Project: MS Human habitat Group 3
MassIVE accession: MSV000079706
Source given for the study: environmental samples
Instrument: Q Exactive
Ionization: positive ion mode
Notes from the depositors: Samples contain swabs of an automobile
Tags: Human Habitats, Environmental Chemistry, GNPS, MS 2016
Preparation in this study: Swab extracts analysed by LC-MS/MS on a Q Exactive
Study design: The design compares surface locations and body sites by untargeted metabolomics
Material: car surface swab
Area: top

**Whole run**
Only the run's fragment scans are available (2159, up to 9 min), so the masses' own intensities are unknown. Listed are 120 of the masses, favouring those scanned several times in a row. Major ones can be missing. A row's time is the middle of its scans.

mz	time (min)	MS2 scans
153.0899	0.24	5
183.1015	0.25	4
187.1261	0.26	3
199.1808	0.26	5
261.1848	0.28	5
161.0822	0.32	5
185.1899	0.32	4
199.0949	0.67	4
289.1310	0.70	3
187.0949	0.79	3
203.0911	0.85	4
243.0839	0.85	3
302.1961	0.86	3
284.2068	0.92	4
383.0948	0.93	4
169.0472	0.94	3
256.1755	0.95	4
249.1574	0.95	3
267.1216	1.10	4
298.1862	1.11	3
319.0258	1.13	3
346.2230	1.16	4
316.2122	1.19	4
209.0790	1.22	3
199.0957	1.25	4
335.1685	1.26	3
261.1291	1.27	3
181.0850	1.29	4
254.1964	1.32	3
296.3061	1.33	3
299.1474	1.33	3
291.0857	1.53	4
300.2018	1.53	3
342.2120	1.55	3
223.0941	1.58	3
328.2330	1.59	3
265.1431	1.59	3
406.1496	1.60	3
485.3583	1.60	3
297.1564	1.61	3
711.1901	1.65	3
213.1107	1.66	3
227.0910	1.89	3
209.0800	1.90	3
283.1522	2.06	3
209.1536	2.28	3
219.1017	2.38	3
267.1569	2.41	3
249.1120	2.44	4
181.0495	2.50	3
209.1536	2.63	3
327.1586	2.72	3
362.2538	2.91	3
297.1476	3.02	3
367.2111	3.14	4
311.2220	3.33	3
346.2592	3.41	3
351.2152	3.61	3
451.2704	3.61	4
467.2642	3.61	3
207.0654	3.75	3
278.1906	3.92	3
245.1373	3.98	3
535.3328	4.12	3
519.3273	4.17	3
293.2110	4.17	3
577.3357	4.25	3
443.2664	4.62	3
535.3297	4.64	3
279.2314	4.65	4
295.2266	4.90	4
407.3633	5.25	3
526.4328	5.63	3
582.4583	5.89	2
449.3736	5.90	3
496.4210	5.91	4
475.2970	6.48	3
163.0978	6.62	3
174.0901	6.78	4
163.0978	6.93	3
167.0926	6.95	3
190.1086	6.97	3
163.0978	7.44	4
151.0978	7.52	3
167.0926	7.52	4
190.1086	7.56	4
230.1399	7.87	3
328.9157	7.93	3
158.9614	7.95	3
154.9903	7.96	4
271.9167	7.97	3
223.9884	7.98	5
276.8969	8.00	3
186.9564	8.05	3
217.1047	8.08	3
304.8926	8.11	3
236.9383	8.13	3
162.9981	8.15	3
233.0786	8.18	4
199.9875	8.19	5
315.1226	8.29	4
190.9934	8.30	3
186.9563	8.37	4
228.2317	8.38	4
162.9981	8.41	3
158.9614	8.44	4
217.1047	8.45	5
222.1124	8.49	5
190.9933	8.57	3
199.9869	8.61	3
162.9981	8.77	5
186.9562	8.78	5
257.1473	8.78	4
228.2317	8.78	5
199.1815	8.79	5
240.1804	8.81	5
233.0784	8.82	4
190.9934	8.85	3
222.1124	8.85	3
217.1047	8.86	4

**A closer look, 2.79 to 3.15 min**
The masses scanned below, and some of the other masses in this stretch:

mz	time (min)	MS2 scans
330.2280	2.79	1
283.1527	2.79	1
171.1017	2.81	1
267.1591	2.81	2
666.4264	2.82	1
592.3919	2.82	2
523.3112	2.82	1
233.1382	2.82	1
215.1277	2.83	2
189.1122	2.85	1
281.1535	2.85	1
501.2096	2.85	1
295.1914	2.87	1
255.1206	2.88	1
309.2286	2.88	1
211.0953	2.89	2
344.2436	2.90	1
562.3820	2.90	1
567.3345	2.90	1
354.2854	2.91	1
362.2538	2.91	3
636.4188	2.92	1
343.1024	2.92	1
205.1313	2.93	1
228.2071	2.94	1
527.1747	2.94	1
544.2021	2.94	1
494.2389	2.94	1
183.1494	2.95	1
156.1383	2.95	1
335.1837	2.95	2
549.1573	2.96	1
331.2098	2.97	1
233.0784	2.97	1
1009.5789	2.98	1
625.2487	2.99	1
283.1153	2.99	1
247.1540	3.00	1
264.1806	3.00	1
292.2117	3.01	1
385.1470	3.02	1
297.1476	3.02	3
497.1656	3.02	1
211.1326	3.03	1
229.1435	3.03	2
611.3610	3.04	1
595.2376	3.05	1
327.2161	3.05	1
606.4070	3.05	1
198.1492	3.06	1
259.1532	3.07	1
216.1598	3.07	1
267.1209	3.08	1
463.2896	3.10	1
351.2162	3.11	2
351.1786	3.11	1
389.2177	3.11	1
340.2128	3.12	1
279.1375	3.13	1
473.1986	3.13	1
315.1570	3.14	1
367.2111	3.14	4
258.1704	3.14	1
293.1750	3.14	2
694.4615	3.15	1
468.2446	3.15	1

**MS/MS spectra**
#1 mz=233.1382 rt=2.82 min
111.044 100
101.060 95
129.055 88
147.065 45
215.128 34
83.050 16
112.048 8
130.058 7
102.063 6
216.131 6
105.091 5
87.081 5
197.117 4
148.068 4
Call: [M+H]+ of C11H20O5; best candidate, uncertain: neopentyl glycol adipate, CC(C)(CO)COC(=O)CCCCC(=O)O. (p = 0.51).
Ranked candidates for C11H20O5 [M+H]+:
- neopentyl glycol adipate, CC(C)(CO)COC(=O)CCCCC(=O)O (0.51)
- 6-(3-hydroxypentoxy)-6-oxohexanoic acid, CCC(O)CCOC(=O)CCCCC(=O)O (0.04)
- other (0.45)
Fragment ions:
- 83.050 C5H7O+ (C6H14O4 lost)
- 87.081 C5H11O+ (C6H10O4 lost)
- 101.060 C5H9O2+ (C6H12O3 lost)
- 105.091 C5H13O2+ (C6H8O3 lost)
- 111.044 C6H7O2+
- 129.055 C6H9O3+ (C5H12O2 lost)
- 147.065 C6H11O4+ (C5H10O lost)
- 197.117 C11H17O3+ (2 H2O lost)
- 215.128 C11H19O4+ (H2O lost)

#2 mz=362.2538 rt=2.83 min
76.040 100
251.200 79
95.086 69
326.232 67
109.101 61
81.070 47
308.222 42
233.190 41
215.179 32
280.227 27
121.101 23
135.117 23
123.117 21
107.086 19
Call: Ion C18H36NO6+, likely [M+H]+ of C18H35NO6; structure open. (p = 0.99). Class: Carboxylic acids and derivatives.
Ranked candidates for C18H35NO6 [M+H]+:
- O=C(O)CNC(=O)CCCCCCCC(O)C(O)CCCCCCO (in silico) (0.16)
- other (0.84)
Fragment ions:
- 76.040 C2H6NO2+
- 81.070 C6H9+
- 95.086 C7H11+
- 107.086 C8H11+
- 109.101 C8H13+
- 121.101 C9H13+
- 123.117 C9H15+
- 135.117 C10H15+
- 215.179 C16H23+
- 233.190 C16H25O+
- 251.200 C16H27O2+
- 280.227 C17H30NO2+
- 308.222 C18H30NO3+ (3 H2O lost)
- 326.232 C18H32NO4+ (2 H2O lost)

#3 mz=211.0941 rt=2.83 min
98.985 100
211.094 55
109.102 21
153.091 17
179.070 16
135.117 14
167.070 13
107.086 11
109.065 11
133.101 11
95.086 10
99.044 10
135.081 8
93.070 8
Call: Ion C9H16NaO4+, likely [M+Na]+ of C9H16O4; structure open. (p = 0.91). Class: Fatty Acyls. Another ion of the same compound would help confirm this.
Fragment ions:
- 93.070 C7H9+
- 95.086 C7H11+ (C2H5NaO4 lost)
- 99.044 C5H7O2+ (C4H9NaO2 lost)
- 107.086 C8H11+
- 109.065 C7H9O+
- 109.102 C8H13+ (CH3NaO4 lost)
- 153.091 C9H13O2+
- 211.094 C9H16NaO4+ precursor

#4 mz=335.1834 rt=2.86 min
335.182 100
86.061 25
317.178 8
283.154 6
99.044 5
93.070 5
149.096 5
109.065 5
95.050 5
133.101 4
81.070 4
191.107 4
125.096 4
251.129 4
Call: Ion formula probably C17H28NaO5+. This scan alone may not settle the call. (p = 0.83).
Ranked candidates for C17H28O5 [M+Na]+:
- Arteether, CCOC1OC2OC3(C)CCC4C(C)CCC(C1C)C24OO3 (0.19)
- other (0.81)
Fragment ions:
- 81.070 C6H9+
- 93.070 C7H9+
- 95.050 C6H7O+
- 99.044 C5H7O2+
- 109.065 C7H9O+
- 125.096 C8H13O+
- 149.096 C10H13O+ (C7H15NaO4 lost)
- 191.107 C12H15O2+
- 251.129 C14H19O4+
- 283.154 C15H23O5+ (C2H5Na lost)
- 335.182 C17H28NaO5+ precursor

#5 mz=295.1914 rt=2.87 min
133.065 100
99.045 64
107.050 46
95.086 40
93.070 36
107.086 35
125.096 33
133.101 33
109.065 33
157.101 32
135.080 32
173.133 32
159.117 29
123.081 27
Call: Ion C17H27O4+, likely [M+H]+ of C17H26O4; structure open. (p = 0.94).
Fragment ions:
- 93.070 C7H9+
- 95.086 C7H11+
- 99.045 C5H7O2+ (C12H20O2 lost)
- 107.050 C7H7O+ (C10H20O3 lost)
- 107.086 C8H11+ (C9H16O4 lost)
- 109.065 C7H9O+ (C10H18O3 lost)
- 125.096 C8H13O+ (C9H14O3 lost)
- 133.065 C9H9O+ (C8H18O3 lost)
- 157.101 C12H13+
- 159.117 C12H15+ (C5H12O4 lost)
- 173.133 C13H17+ (C4H10O4 lost)

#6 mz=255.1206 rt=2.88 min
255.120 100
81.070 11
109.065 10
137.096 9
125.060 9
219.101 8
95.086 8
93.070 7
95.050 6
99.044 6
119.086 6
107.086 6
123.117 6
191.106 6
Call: Elutes with scan 1, and together they fit one molecule, C11H20O5, as [M+H]+ there and [M+Na]+ here. The ion is then C11H20NaO5+.
Fragment ions:
- 81.070 C6H9+ (C5H11NaO5 lost)
- 93.070 C7H9+
- 95.050 C6H7O+
- 95.086 C7H11+ (C4H9NaO5 lost)
- 99.044 C5H7O2+ (C6H13NaO3 lost)
- 107.086 C8H11+
- 109.065 C7H9O+
- 119.086 C9H11+
- 123.117 C9H15+ (C2H5NaO5 lost)
- 125.060 C7H9O2+
- 137.096 C9H13O+
- 255.120 C11H20NaO5+ precursor

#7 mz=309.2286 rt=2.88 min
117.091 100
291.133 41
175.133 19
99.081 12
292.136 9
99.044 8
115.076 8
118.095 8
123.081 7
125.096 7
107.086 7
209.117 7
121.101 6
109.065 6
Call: Low-mass fragments fit 121.101 C9H13+, 117.091 C6H13O2+, 109.065 C7H9O+, 107.086 C8H11+, 99.081 C6H11O+, 99.044 C5H7O2+. No confident formula. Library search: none.

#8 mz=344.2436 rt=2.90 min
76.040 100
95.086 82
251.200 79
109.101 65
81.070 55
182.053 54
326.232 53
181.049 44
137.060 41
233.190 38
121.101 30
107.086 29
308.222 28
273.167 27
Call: Comes out with scan 2, and the two masses fit one molecule, C18H35NO6, as [M+H]+ there and [M+H-H2O]+ here. The ion is then C18H34NO5+.
Ranked candidates for C18H33NO5 [M+H]+:
- O=C(O)CNC(=O)CCCCCCCCC(=O)CCCCCCO (in silico) (0.09)
- 16-(carboxymethylamino)-16-oxohexadecanoic acid, O=C(O)CCCCCCCCCCCCCCC(=O)NCC(=O)O (in silico) (0.03)
- other (0.88)
Fragment ions:
- 76.040 C2H6NO2+
- 81.070 C6H9+
- 95.086 C7H11+
- 107.086 C8H11+
- 109.101 C8H13+
- 121.101 C9H13+
- 137.060 C8H9O2+
- 181.049 C9H9O4+
- 233.190 C16H25O+
- 251.200 C16H27O2+ (C2H7NO3 lost)
- 308.222 C18H30NO3+ (2 H2O lost)
- 326.232 C18H32NO4+ (H2O lost)

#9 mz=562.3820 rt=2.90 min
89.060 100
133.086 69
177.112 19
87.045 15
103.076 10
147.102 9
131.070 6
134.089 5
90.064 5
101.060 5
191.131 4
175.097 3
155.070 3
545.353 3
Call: Ion C25H56NO12+, likely [M+NH4]+ of C25H52O12; structure open. (p = 0.96).
Ranked candidates for C25H52O12 [M+NH4]+:
- CC(C)OCCOCCOCCOCCOCCOCCOCCOCCOCCOCCOCCO (0.06)
- CCOCCOCCOCCOCCOCCOCCOCCOCCOCCOCCOCCOC (0.05)
- CC(COCCOCCOCCOCCOCCO)OCC(C)OCC(C)OCCOCCOCCO (in silico) (0.04)
- other (0.85)
Fragment ions:
- 87.045 C4H7O2+
- 89.060 C4H9O2+
- 101.060 C5H9O2+
- 103.076 C5H11O2+
- 131.070 C6H11O3+
- 147.102 C7H15O3+
- 177.112 C8H17O4+

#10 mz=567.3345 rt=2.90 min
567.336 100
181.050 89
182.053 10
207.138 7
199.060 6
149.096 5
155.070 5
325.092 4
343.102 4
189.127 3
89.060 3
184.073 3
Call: Ion C25H52NaO12+, likely [M+Na]+ of C25H52O12; structure open. Another ion of the same compound would help confirm this. (p = 0.92).
Fragment ions:
- 149.096 C10H13O+
- 155.070 C8H11O3+
- 181.050 C9H9O4+
- 199.060 C9H11O5+
- 207.138 C13H19O2+
- 567.336 C25H52NaO12+ precursor

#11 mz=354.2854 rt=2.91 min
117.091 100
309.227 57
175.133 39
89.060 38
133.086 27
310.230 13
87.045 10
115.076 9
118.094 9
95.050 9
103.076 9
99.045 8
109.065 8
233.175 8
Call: Ion C17H40NO6+, likely [M+NH4]+ of C17H36O6; structure open. (p = 0.92).
Ranked candidates for C17H36O6 [M+NH4]+:
- CCOCC(C)OCC(C)OCC(C)OCC(C)OCC(C)O (0.17)
- CCOC(C)COC(C)COC(C)COC(C)COC(C)CO (0.05)
- other (0.78)
Fragment ions:
- 87.045 C4H7O2+
- 89.060 C4H9O2+
- 95.050 C6H7O+
- 99.045 C5H7O2+
- 103.076 C5H11O2+
- 109.065 C7H9O+
- 115.076 C6H11O2+
- 117.091 C6H13O2+
- 175.133 C9H19O3+
- 309.227 C15H33O6+ (C2H7N lost)

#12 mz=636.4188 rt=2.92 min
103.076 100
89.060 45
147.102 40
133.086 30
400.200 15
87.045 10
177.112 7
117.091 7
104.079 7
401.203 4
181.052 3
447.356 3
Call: Ion C28H62NO14+, likely [M+NH4]+ of C28H58O14; structure open. (p = 0.86).
Ranked candidates for C28H58O14 [M+NH4]+:
- COCCOCCOCCOCCOCCOCCOCCOCCOCCOCCOCCOCCOCCOC (0.49)
- other (0.51)
Fragment ions:
- 87.045 C4H7O2+
- 89.060 C4H9O2+
- 103.076 C5H11O2+
- 117.091 C6H13O2+
- 147.102 C7H15O3+
- 177.112 C8H17O4+

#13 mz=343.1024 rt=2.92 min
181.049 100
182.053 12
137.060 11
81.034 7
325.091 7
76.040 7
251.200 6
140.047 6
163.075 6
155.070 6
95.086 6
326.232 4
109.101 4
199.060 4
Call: [M+H-H2O]+ of C15H20O10; a weak lead is COc1cc(C(=O)OCC2OC(O)C(O)C(O)C2O)cc(OC)c1O or something close to it. (p = 0.58).
Fragment ions:
- 81.034 C5H5O+
- 95.086 C7H11+
- 109.101 C8H13+
- 137.060 C8H9O2+
- 155.070 C8H11O3+ (C7H8O6 lost)
- 163.075 C10H11O2+ (C5H8O7 lost)
- 181.049 C9H9O4+ (C6H10O5 lost)
- 325.091 C15H17O8+ (H2O lost)

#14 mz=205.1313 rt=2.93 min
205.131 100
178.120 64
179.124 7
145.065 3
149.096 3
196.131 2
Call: Ion formula probably C10H18N2NaO+. (p = 0.85).
Fragment ions:
- 149.096 C10H13O+
- 178.120 C9H17NNaO+ (HCN lost)
- 205.131 C10H18N2NaO+ precursor

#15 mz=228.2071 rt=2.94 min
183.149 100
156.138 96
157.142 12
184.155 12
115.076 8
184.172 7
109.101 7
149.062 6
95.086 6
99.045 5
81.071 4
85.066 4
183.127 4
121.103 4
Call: Ion formula probably C12H26N3O+. This spectrum alone may not be enough to confirm it. (p = 0.71).
Fragment ions:
- 95.086 C7H11+ (C5H15N3O lost)
- 109.101 C8H13+ (C4H13N3O lost)
- 156.138 C9H18NO+ (C3H8N2 lost)
- 183.149 C10H19N2O+ (C2H7N lost)

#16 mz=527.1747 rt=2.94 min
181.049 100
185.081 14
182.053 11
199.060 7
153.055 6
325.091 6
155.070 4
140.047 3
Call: [M+H]+ of C24H30O13; a weak lead is COc1cc(C(=O)OCC2OC(Oc3cc(OC)c(OC)c(OC)c3)C(O)C(O)C2O)cc(OC)c1O or something close to it. (p = 0.53).
Ranked candidates for C24H30O13 [M+H]+:
- COc1cc(C(=O)OCC2OC(Oc3cc(OC)c(OC)c(OC)c3)C(O)C(O)C2O)cc(OC)c1O (0.12)
- COc1cc(OC)c(OC2OC(COC(=O)c3cc(OC)c(O)c(OC)c3)C(O)C(O)C2O)c(OC)c1 (in silico) (0.04)
- other (0.84)
Fragment ions:
- 153.055 C8H9O3+
- 155.070 C8H11O3+
- 181.049 C9H9O4+
- 185.081 C9H13O4+
- 199.060 C9H11O5+
- 325.091 C15H17O8+

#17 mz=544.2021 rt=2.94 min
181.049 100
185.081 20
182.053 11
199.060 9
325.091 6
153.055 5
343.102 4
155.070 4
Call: Comes out with scan 16, and the two masses fit one molecule, C24H30O13, as [M+H]+ there and [M+NH4]+ here. [M+NH4]+ of C24H30O13; a weak lead is COc1cc(C(=O)OCC2OC(Oc3cc(OC)c(OC)c(OC)c3)C(O)C(O)C2O)cc(OC)c1O or something close to it. (p = 0.53).
Ranked candidates for C24H30O13 [M+NH4]+:
- COc1cc(C(=O)OCC2OC(Oc3cc(OC)c(OC)c(OC)c3)C(O)C(O)C2O)cc(OC)c1O (0.38)
- other (0.62)
Fragment ions:
- 153.055 C8H9O3+
- 155.070 C8H11O3+
- 181.049 C9H9O4+
- 185.081 C9H13O4+
- 199.060 C9H11O5+
- 325.091 C15H17O8+
- 343.102 C15H19O9+

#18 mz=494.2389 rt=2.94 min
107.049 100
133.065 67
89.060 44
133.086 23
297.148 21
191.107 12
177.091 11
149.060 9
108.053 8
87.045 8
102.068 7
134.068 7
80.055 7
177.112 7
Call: [M+NH4]+ of C25H32O9. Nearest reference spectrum 1,7-bis(4-hydroxyphenyl)-5-[(2R,3R,4S,5S,6R)-3,4,5-trihydroxy-6-(hydroxymethyl)oxan-2-yl]oxyheptan-3-one, C1(O)C(CO)OC(OC(CCc2ccc(O)cc2)CC(=O)CCc2ccc(O)cc2)C(O)C1O; the fit is partial, so an isomer is as likely.
Fragment ions:
- 107.049 C7H7O+
- 133.065 C9H9O+
- 149.060 C9H9O2+
- 177.091 C11H13O2+
- 191.107 C12H15O2+
- 297.148 C19H21O3+ (C6H15NO6 lost)

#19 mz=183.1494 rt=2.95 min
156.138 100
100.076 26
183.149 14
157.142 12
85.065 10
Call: Ion C10H19N2O+, likely [M+H]+ of C10H18N2O; structure open. (p = 0.99).
Fragment ions:
- 85.065 C5H9O+ (C5H10N2 lost)
- 100.076 C5H10NO+ (C5H9N lost)
- 156.138 C9H18NO+ (HCN lost)
- 183.149 C10H19N2O+ precursor

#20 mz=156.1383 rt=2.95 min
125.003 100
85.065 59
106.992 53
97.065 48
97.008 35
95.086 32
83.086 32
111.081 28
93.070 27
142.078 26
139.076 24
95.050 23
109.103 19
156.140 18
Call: Ion formula C9H18NO+; adduct and structure open. Some main peaks are unassigned, so the spectrum may be mixed.

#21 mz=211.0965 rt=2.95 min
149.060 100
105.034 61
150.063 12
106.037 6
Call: Likely 2-(2-Hydroxyethoxy)ethyl benzoate, O=C(OCCOCCO)c1ccccc1 (C11H14O4, [M+H]+). (p = 0.76). Class: Benzene and substituted derivatives.
Ranked candidates for C11H14O4 [M+H]+:
- 2-(2-Hydroxyethoxy)ethyl benzoate, O=C(OCCOCCO)c1ccccc1 (0.76)
- other (0.24)
Fragment ions:
- 105.034 C7H5O+ benzoyl
- 149.060 C9H9O2+ (*CCOC(=O)c1ccccc1)

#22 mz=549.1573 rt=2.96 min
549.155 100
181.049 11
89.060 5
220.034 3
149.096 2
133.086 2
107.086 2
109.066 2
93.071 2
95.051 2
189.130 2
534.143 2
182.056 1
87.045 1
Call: Elutes with scan 16, and together they fit one molecule, C24H30O13, as [M+H]+ there and [M+Na]+ here. Without that clue: Low-mass fragments fit 149.096 C10H13O+, 107.086 C8H11+, 89.060 C4H9O2+. Possible markers: 89.060 (polyethylene glycol unit). No confident formula. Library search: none.

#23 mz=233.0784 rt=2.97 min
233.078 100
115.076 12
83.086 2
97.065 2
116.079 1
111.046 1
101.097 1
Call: [M+Na]+ of C11H14O4; best candidate, uncertain: 2-(2-Hydroxyethoxy)ethyl benzoate, O=C(OCCOCCO)c1ccccc1. (p = 0.62). Class: Benzene and substituted derivatives. Another ion of the same compound would help confirm this.
Fragment ions:
- 83.086 C6H11+ (C5H3NaO4 lost)
- 97.065 C6H9O+ (C5H5NaO3 lost)
- 115.076 C6H11O2+ (C5H3NaO2 lost)
- 233.078 C11H14NaO4+ precursor

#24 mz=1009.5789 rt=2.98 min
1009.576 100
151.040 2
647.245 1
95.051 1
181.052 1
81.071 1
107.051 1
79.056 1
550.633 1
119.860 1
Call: Ion formula probably C44H90NaO23+. Another ion of the same compound would help confirm this.

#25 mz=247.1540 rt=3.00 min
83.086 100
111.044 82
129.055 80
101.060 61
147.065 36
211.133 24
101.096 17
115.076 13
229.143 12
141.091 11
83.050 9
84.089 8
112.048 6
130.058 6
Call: Ion C12H23O5+, likely [M+H]+ of C12H22O5; structure open. (p = 0.98).
Ranked candidates for C12H22O5 [M+H]+:
- 6-(6-hydroxyhexoxy)-6-oxohexanoic acid, O=C(O)CCCCC(=O)OCCCCCCO (in silico) (0.06)
- 6-(3-hydroxyhexoxy)-6-oxohexanoic acid, CCCC(O)CCOC(=O)CCCCC(=O)O (0.06)
- 6-(4-hydroxyhexoxy)-6-oxohexanoic acid, CCC(O)CCCOC(=O)CCCCC(=O)O (0.04)
- 6-(2-hydroxyhexoxy)-6-oxohexanoic acid, CCCCC(O)COC(=O)CCCCC(=O)O (0.04)
- other (0.80)
Fragment ions:
- 83.050 C5H7O+ (C7H16O4 lost)
- 83.086 C6H11+ (C6H12O5 lost)
- 101.060 C5H9O2+ (C7H14O3 lost)
- 101.096 C6H13O+ (C6H10O4 lost)
- 111.044 C6H7O2+
- 115.076 C6H11O2+ (C6H12O3 lost)
- 129.055 C6H9O3+ (C6H14O2 lost)
- 141.091 C8H13O2+ (C4H10O3 lost)
- 147.065 C6H11O4+ (C6H12O lost)
- 211.133 C12H19O3+ (2 H2O lost)
- 229.143 C12H21O4+ (H2O lost)

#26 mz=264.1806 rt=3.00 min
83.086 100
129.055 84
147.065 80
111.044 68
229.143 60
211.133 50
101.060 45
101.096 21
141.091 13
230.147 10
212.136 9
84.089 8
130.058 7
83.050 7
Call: Appears at about the same time as scan 25, and together they fit one molecule, C12H22O5, as [M+H]+ there and [M+NH4]+ here. The ion is then C12H26NO5+.
Fragment ions:
- 83.050 C5H7O+
- 83.086 C6H11+ (C6H15NO5 lost)
- 101.060 C5H9O2+ (C7H17NO3 lost)
- 101.096 C6H13O+ (C6H13NO4 lost)
- 111.044 C6H7O2+
- 129.055 C6H9O3+
- 141.091 C8H13O2+
- 147.065 C6H11O4+ (C6H15NO lost)
- 211.133 C12H19O3+ (2 H2O + NH3 lost)
- 229.143 C12H21O4+ (H2O + NH3 lost)

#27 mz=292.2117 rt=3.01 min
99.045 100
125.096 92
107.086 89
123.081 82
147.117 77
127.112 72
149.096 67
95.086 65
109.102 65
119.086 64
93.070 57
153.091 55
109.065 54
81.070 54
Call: Ion formula probably C14H30NO5+. Another ion of the same compound would help confirm this. (p = 0.83).
Fragment ions:
- 81.070 C6H9+
- 93.070 C7H9+
- 95.086 C7H11+
- 99.045 C5H7O2+
- 107.086 C8H11+
- 109.065 C7H9O+
- 109.102 C8H13+
- 119.086 C9H11+
- 125.096 C8H13O+
- 127.112 C8H15O+ (C6H15NO4 lost)
- 147.117 C11H15+
- 149.096 C10H13O+
- 153.091 C9H13O2+

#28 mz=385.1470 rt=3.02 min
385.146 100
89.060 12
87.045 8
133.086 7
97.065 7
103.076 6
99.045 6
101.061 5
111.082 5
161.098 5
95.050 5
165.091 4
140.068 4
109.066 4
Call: Ion C16H26NaO9+, likely [M+Na]+ of C16H26O9; structure open. This scan alone may not settle the call. (p = 0.92).
Fragment ions:
- 87.045 C4H7O2+
- 89.060 C4H9O2+
- 95.050 C6H7O+
- 97.065 C6H9O+
- 99.045 C5H7O2+
- 103.076 C5H11O2+
- 165.091 C10H13O2+
- 385.146 C16H26NaO9+ precursor

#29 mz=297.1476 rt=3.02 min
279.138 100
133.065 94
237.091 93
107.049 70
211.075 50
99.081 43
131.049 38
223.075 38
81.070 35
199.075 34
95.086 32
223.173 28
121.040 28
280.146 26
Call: Precursor loses H2O to 279.138. Low-mass fragments fit 107.049 C7H7O+, 99.081 C6H11O+, 95.086 C7H11+, 81.070 C6H9+. Formula candidates: C14H22ClN4O+, score 0.19; C11H25N2O5S+, score 0.09. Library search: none.

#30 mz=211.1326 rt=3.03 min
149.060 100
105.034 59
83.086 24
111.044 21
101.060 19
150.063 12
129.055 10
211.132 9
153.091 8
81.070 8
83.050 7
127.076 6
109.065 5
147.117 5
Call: Comes out with scan 25, and the two masses fit one molecule, C12H22O5, as [M+H]+ there and [M+H-2H2O]+ here. So this ion is probably C12H19O3+.
Fragment ions:
- 81.070 C6H9+ (C6H10O3 lost)
- 83.050 C5H7O+ (C7H12O2 lost)
- 83.086 C6H11+ (C6H8O3 lost)
- 101.060 C5H9O2+ (C7H10O lost)
- 105.034 C7H5O+
- 109.065 C7H9O+ (C5H10O2 lost)
- 111.044 C6H7O2+ (C6H12O lost)
- 127.076 C7H11O2+ (C5H8O lost)
- 129.055 C6H9O3+ (C6H10 lost)
- 147.117 C11H15+ (CH2O2 + H2O lost)
- 149.060 C9H9O2+
- 153.091 C9H13O2+ (C3H6O lost)
- 211.132 C12H19O3+ precursor

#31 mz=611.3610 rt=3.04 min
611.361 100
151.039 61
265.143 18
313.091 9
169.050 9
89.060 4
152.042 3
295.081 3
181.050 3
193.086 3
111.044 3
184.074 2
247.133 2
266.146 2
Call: Ion formula probably C27H56NaO13+. Another ion of the same compound would help confirm this. (p = 0.77).
Fragment ions:
- 89.060 C4H9O2+
- 111.044 C6H7O2+
- 151.039 C8H7O3+
- 169.050 C8H9O4+
- 181.050 C9H9O4+
- 193.086 C11H13O3+
- 265.143 C15H21O4+
- 611.361 C27H56NaO13+ precursor

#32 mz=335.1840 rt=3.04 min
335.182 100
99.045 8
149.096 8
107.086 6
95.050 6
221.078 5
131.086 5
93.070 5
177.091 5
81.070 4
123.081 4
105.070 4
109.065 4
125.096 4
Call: Ion formula probably C17H28NaO5+. This scan alone may not settle the call. (p = 0.62).
Ranked candidates for C17H28O5 [M+Na]+:
- Arteether, CCOC1OC2OC3(C)CCC4C(C)CCC(C1C)C24OO3 (0.14)
- other (0.86)
Fragment ions:
- 81.070 C6H9+
- 93.070 C7H9+
- 95.050 C6H7O+
- 99.045 C5H7O2+
- 105.070 C8H9+
- 107.086 C8H11+
- 109.065 C7H9O+
- 125.096 C8H13O+
- 131.086 C10H11+
- 149.096 C10H13O+ (C7H15NaO4 lost)
- 177.091 C11H13O2+
- 221.078 C10H14NaO4+ (C7H14O lost)
- 335.182 C17H28NaO5+ precursor

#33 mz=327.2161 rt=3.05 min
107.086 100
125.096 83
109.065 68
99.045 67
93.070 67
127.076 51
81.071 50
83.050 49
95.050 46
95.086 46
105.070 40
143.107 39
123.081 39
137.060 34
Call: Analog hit: FA 18:3;O2 | [M+H-H2O]+ | delta +34.0055 | +H2O2. (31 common, 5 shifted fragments) That gives C18H31O5+. The scaffold is a hypothesis.
Fragment ions:
- 81.071 C6H9+
- 83.050 C5H7O+
- 93.070 C7H9+
- 95.050 C6H7O+
- 95.086 C7H11+
- 105.070 C8H9+
- 107.086 C8H11+
- 109.065 C7H9O+
- 125.096 C8H13O+
- 127.076 C7H11O2+
- 143.107 C8H15O2+ (C10H16O3 lost)

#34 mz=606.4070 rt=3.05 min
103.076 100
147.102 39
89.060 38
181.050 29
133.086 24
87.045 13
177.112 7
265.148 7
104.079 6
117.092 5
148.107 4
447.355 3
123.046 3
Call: Ion formula probably C27H60NO13+. (p = 0.79).
Ranked candidates for C27H56O13 [M+NH4]+:
- CCOCCOCCOCCOCCOCCOCCOCCOCCOCCOCCOCCOCCOC (0.40)
- CCCOCCOCCOCCOCCOCCOCCOCCOCCOCCOCCOCCOCCO (0.06)
- other (0.54)
Fragment ions:
- 87.045 C4H7O2+
- 89.060 C4H9O2+
- 103.076 C5H11O2+
- 117.092 C6H13O2+
- 147.102 C7H15O3+
- 177.112 C8H17O4+
- 181.050 C9H9O4+

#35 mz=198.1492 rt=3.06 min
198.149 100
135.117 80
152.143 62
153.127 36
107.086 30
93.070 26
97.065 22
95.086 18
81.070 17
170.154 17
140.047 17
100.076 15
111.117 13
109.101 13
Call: Ion formula C11H20NO2+; adduct and structure open. (p = 1.00).
Fragment ions:
- 81.070 C6H9+ (C5H11NO2 lost)
- 93.070 C7H9+ (C4H11NO2 lost)
- 95.086 C7H11+ (C4H9NO2 lost)
- 97.065 C6H9O+ (C5H11NO lost)
- 100.076 C5H10NO+ (C6H10O lost)
- 107.086 C8H11+ (C3H9NO2 lost)
- 109.101 C8H13+ (C3H7NO2 lost)
- 111.117 C8H15+ (C3H5NO2 lost)
- 135.117 C10H15+ (CH5NO2 lost)
- 152.143 C10H18N+ (CH2O2 lost)
- 153.127 C10H17O+ (CH3NO lost)
- 170.154 C10H20NO+ (CO lost)
- 198.149 C11H20NO2+ precursor

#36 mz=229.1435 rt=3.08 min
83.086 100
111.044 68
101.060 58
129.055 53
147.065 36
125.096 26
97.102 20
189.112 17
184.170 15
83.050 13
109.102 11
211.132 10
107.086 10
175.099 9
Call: Elutes with scan 25, and together they fit one molecule, C12H22O5, as [M+H]+ there and [M+H-H2O]+ here. That would make the ion C12H21O4+.
Ranked candidates for C12H20O4 [M+H]+:
- 1,8-dioxacyclotetradecane-2,7-dione, O=C1CCCCC(=O)OCCCCCCO1 (0.10)
- 2-pentyl-1,3-dioxonane-4,9-dione, CCCCCC1OC(=O)CCCCC(=O)O1 (0.07)
- other (0.83)
Fragment ions:
- 83.050 C5H7O+ (C7H14O3 lost)
- 83.086 C6H11+ (C6H10O4 lost)
- 97.102 C7H13+ (C5H8O4 lost)
- 101.060 C5H9O2+ (C7H12O2 lost)
- 107.086 C8H11+ (C4H10O4 lost)
- 109.102 C8H13+ (C4H8O4 lost)
- 111.044 C6H7O2+ (C6H14O2 lost)
- 125.096 C8H13O+ (C4H8O3 lost)
- 129.055 C6H9O3+ (C6H12O lost)
- 147.065 C6H11O4+ (C6H10 lost)
- 189.112 C9H17O4+ (C3H4 lost)

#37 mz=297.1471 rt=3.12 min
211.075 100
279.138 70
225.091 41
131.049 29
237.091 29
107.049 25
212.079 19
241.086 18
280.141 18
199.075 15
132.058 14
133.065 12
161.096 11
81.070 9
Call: Ion C19H21O3+, likely [M+H]+ of C19H20O3; structure open. (p = 0.98).
Ranked candidates for C19H20O3 [M+H]+:
- Acerogenin L, O=C1CCCCc2ccc(cc2)Oc2cc(ccc2O)CC1 (0.06)
- Oc1ccc2cc1Oc1ccc(cc1)CCC(O)CCC=C2 (in silico) (0.04)
- other (0.90)
Fragment ions:
- 81.070 C6H9+
- 107.049 C7H7O+ (C12H14O2 lost)
- 131.049 C9H7O+ (C10H14O2 lost)
- 132.058 C9H8O+•
- 133.065 C9H9O+ (C10H12O2 lost)
- 161.096 C11H13O+ (C8H8O2 lost)
- 199.075 C13H11O2+ (C6H10O lost)
- 211.075 C14H11O2+ (C5H10O lost)
- 225.091 C15H13O2+ (C4H8O lost)
- 237.091 C16H13O2+ (C3H8O lost)
- 241.086 C15H13O3+ (C4H8 lost)
- 279.138 C19H19O2+ (H2O lost)

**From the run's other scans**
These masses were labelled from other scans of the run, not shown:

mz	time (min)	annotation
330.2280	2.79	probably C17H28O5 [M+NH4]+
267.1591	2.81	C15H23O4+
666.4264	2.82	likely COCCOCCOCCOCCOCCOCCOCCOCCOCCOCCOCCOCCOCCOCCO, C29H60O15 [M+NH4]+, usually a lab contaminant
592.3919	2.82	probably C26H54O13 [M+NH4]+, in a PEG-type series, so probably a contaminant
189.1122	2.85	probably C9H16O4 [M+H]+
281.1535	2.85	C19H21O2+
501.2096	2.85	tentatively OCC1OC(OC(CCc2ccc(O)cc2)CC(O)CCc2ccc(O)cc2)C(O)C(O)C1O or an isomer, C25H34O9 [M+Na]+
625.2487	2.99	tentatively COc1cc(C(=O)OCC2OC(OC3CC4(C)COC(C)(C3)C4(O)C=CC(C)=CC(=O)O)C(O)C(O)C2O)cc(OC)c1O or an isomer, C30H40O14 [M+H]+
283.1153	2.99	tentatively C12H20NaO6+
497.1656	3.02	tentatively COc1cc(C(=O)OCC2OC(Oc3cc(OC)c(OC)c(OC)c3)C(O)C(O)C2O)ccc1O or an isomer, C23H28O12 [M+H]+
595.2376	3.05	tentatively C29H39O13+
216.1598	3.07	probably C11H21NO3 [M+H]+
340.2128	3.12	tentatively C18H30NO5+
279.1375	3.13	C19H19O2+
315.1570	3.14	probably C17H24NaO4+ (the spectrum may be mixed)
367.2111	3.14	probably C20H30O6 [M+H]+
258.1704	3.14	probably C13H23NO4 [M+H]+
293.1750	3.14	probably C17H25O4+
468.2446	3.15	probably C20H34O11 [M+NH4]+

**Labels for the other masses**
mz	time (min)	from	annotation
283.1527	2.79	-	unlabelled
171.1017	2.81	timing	probably [M+H-H2O]+ of the molecule that gives 189.1122 (C9H16O4)
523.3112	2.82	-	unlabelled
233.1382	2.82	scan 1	tentatively neopentyl glycol adipate, C11H20O5 [M+H]+, usually a lab contaminant
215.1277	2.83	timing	probably [M+H-H2O]+ of the molecule that gives 233.1382 (tentatively neopentyl glycol adipate), usually a lab contaminant
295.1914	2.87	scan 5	probably C17H26O4 [M+H]+
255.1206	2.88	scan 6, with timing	probably [M+Na]+ of the molecule that gives 233.1382 (tentatively neopentyl glycol adipate), usually a lab contaminant
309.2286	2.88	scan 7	unlabelled
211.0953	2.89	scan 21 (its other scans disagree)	likely 2-(2-Hydroxyethoxy)ethyl benzoate, C11H14O4 [M+H]+, usually a lab contaminant
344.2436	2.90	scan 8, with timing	probably [M+H-H2O]+ of the molecule that gives 362.2538 (C18H35NO6)
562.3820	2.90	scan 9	probably C25H52O12 [M+NH4]+
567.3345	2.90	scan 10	probably C25H52O12 [M+Na]+
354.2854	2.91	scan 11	probably C17H36O6 [M+NH4]+
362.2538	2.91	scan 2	probably C18H35NO6 [M+H]+
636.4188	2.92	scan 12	probably C28H58O14 [M+NH4]+, in a PEG-type series, so probably a contaminant
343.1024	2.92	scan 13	tentatively COc1cc(C(=O)OCC2OC(O)C(O)C(O)C2O)cc(OC)c1O or an isomer, C15H20O10 [M+H-H2O]+
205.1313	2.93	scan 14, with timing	probably [M+Na]+ of the molecule that gives 183.1494 (C10H18N2O)
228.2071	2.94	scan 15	tentatively C12H26N3O+
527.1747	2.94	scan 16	tentatively COc1cc(C(=O)OCC2OC(Oc3cc(OC)c(OC)c(OC)c3)C(O)C(O)C2O)cc(OC)c1O or an isomer, C24H30O13 [M+H]+
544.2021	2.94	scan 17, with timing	probably [M+NH4]+ of the molecule that gives 527.1747 (C24H30O13)
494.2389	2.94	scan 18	tentatively 1,7-bis(4-hydroxyphenyl)-5-[(2R,3R,4S,5S,6R)-3,4,5-trihydroxy-6-(hydroxymethyl)oxan-2-yl]oxyheptan-3-one or an isomer, C25H32O9 [M+NH4]+
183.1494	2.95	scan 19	probably C10H18N2O [M+H]+
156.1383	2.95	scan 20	probably C9H18NO+ (the spectrum may be mixed)
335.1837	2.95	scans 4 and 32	tentatively C17H28NaO5+
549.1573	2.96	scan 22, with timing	probably [M+Na]+ of the molecule that gives 527.1747 (C24H30O13)
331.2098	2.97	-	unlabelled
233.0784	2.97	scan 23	tentatively 2-(2-Hydroxyethoxy)ethyl benzoate, C11H14O4 [M+Na]+, usually a lab contaminant
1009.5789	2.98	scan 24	tentatively C44H90NaO23+
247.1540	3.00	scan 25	probably C12H22O5 [M+H]+
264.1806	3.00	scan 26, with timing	probably [M+NH4]+ of the molecule that gives 247.1540 (C12H22O5)
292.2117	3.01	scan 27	tentatively C14H30NO5+
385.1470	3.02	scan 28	probably C16H26O9 [M+Na]+
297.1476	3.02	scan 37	probably C19H20O3 [M+H]+
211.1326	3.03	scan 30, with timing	probably [M+H-2H2O]+ of the molecule that gives 247.1540 (C12H22O5)
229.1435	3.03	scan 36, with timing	probably [M+H-H2O]+ of the molecule that gives 247.1540 (C12H22O5)
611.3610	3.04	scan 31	tentatively C27H56NaO13+
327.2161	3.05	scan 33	C18H31O5+
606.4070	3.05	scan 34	tentatively C27H60NO13+
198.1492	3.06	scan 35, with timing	probably [M+H-H2O]+ of the molecule that gives 216.1598 (C11H21NO3)
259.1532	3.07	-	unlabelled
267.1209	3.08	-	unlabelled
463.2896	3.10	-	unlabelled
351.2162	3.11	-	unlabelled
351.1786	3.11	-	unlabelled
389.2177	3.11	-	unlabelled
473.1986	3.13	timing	probably [M+Na]+ of the molecule that gives 468.2446 (C20H34O11)
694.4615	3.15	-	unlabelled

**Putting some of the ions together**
- At 2.82 min, 3 masses probably come from one molecule, tentatively neopentyl glycol adipate (C11H20O5), usually a lab contaminant: 233.1382 [M+H]+, 255.1206 [M+Na]+ and 215.1277 [M+H-H2O]+.
- At 2.85 min, 2 masses probably come from one molecule, C9H16O4: 189.1122 [M+H]+ and 171.1017 [M+H-H2O]+.
- At 2.91 min, 2 masses probably come from one molecule, C18H35NO6: 362.2538 [M+H]+ and 344.2436 [M+H-H2O]+.
- At 2.94 min, 3 masses probably come from one molecule, tentatively COc1cc(C(=O)OCC2OC(Oc3cc(OC)c(OC)c(OC)c3)C(O)C(O)C2O)cc(OC)c1O or an isomer (C24H30O13): 527.1747 [M+H]+, 549.1573 [M+Na]+ and 544.2021 [M+NH4]+.
- At 2.95 min, 2 masses probably come from one molecule, C10H18N2O: 183.1494 [M+H]+ and 205.1313 [M+Na]+.
- At 3.00 min, 4 masses probably come from one molecule, C12H22O5: 247.1540 [M+H]+, 264.1806 [M+NH4]+, 229.1435 [M+H-H2O]+ and 211.1326 [M+H-2H2O]+.
- At 3.07 min, 2 masses probably come from one molecule, C11H21NO3: 216.1598 [M+H]+ and 198.1492 [M+H-H2O]+.
- At 3.15 min, 2 masses probably come from one molecule, C20H34O11: 468.2446 [M+NH4]+ and 473.1986 [M+Na]+.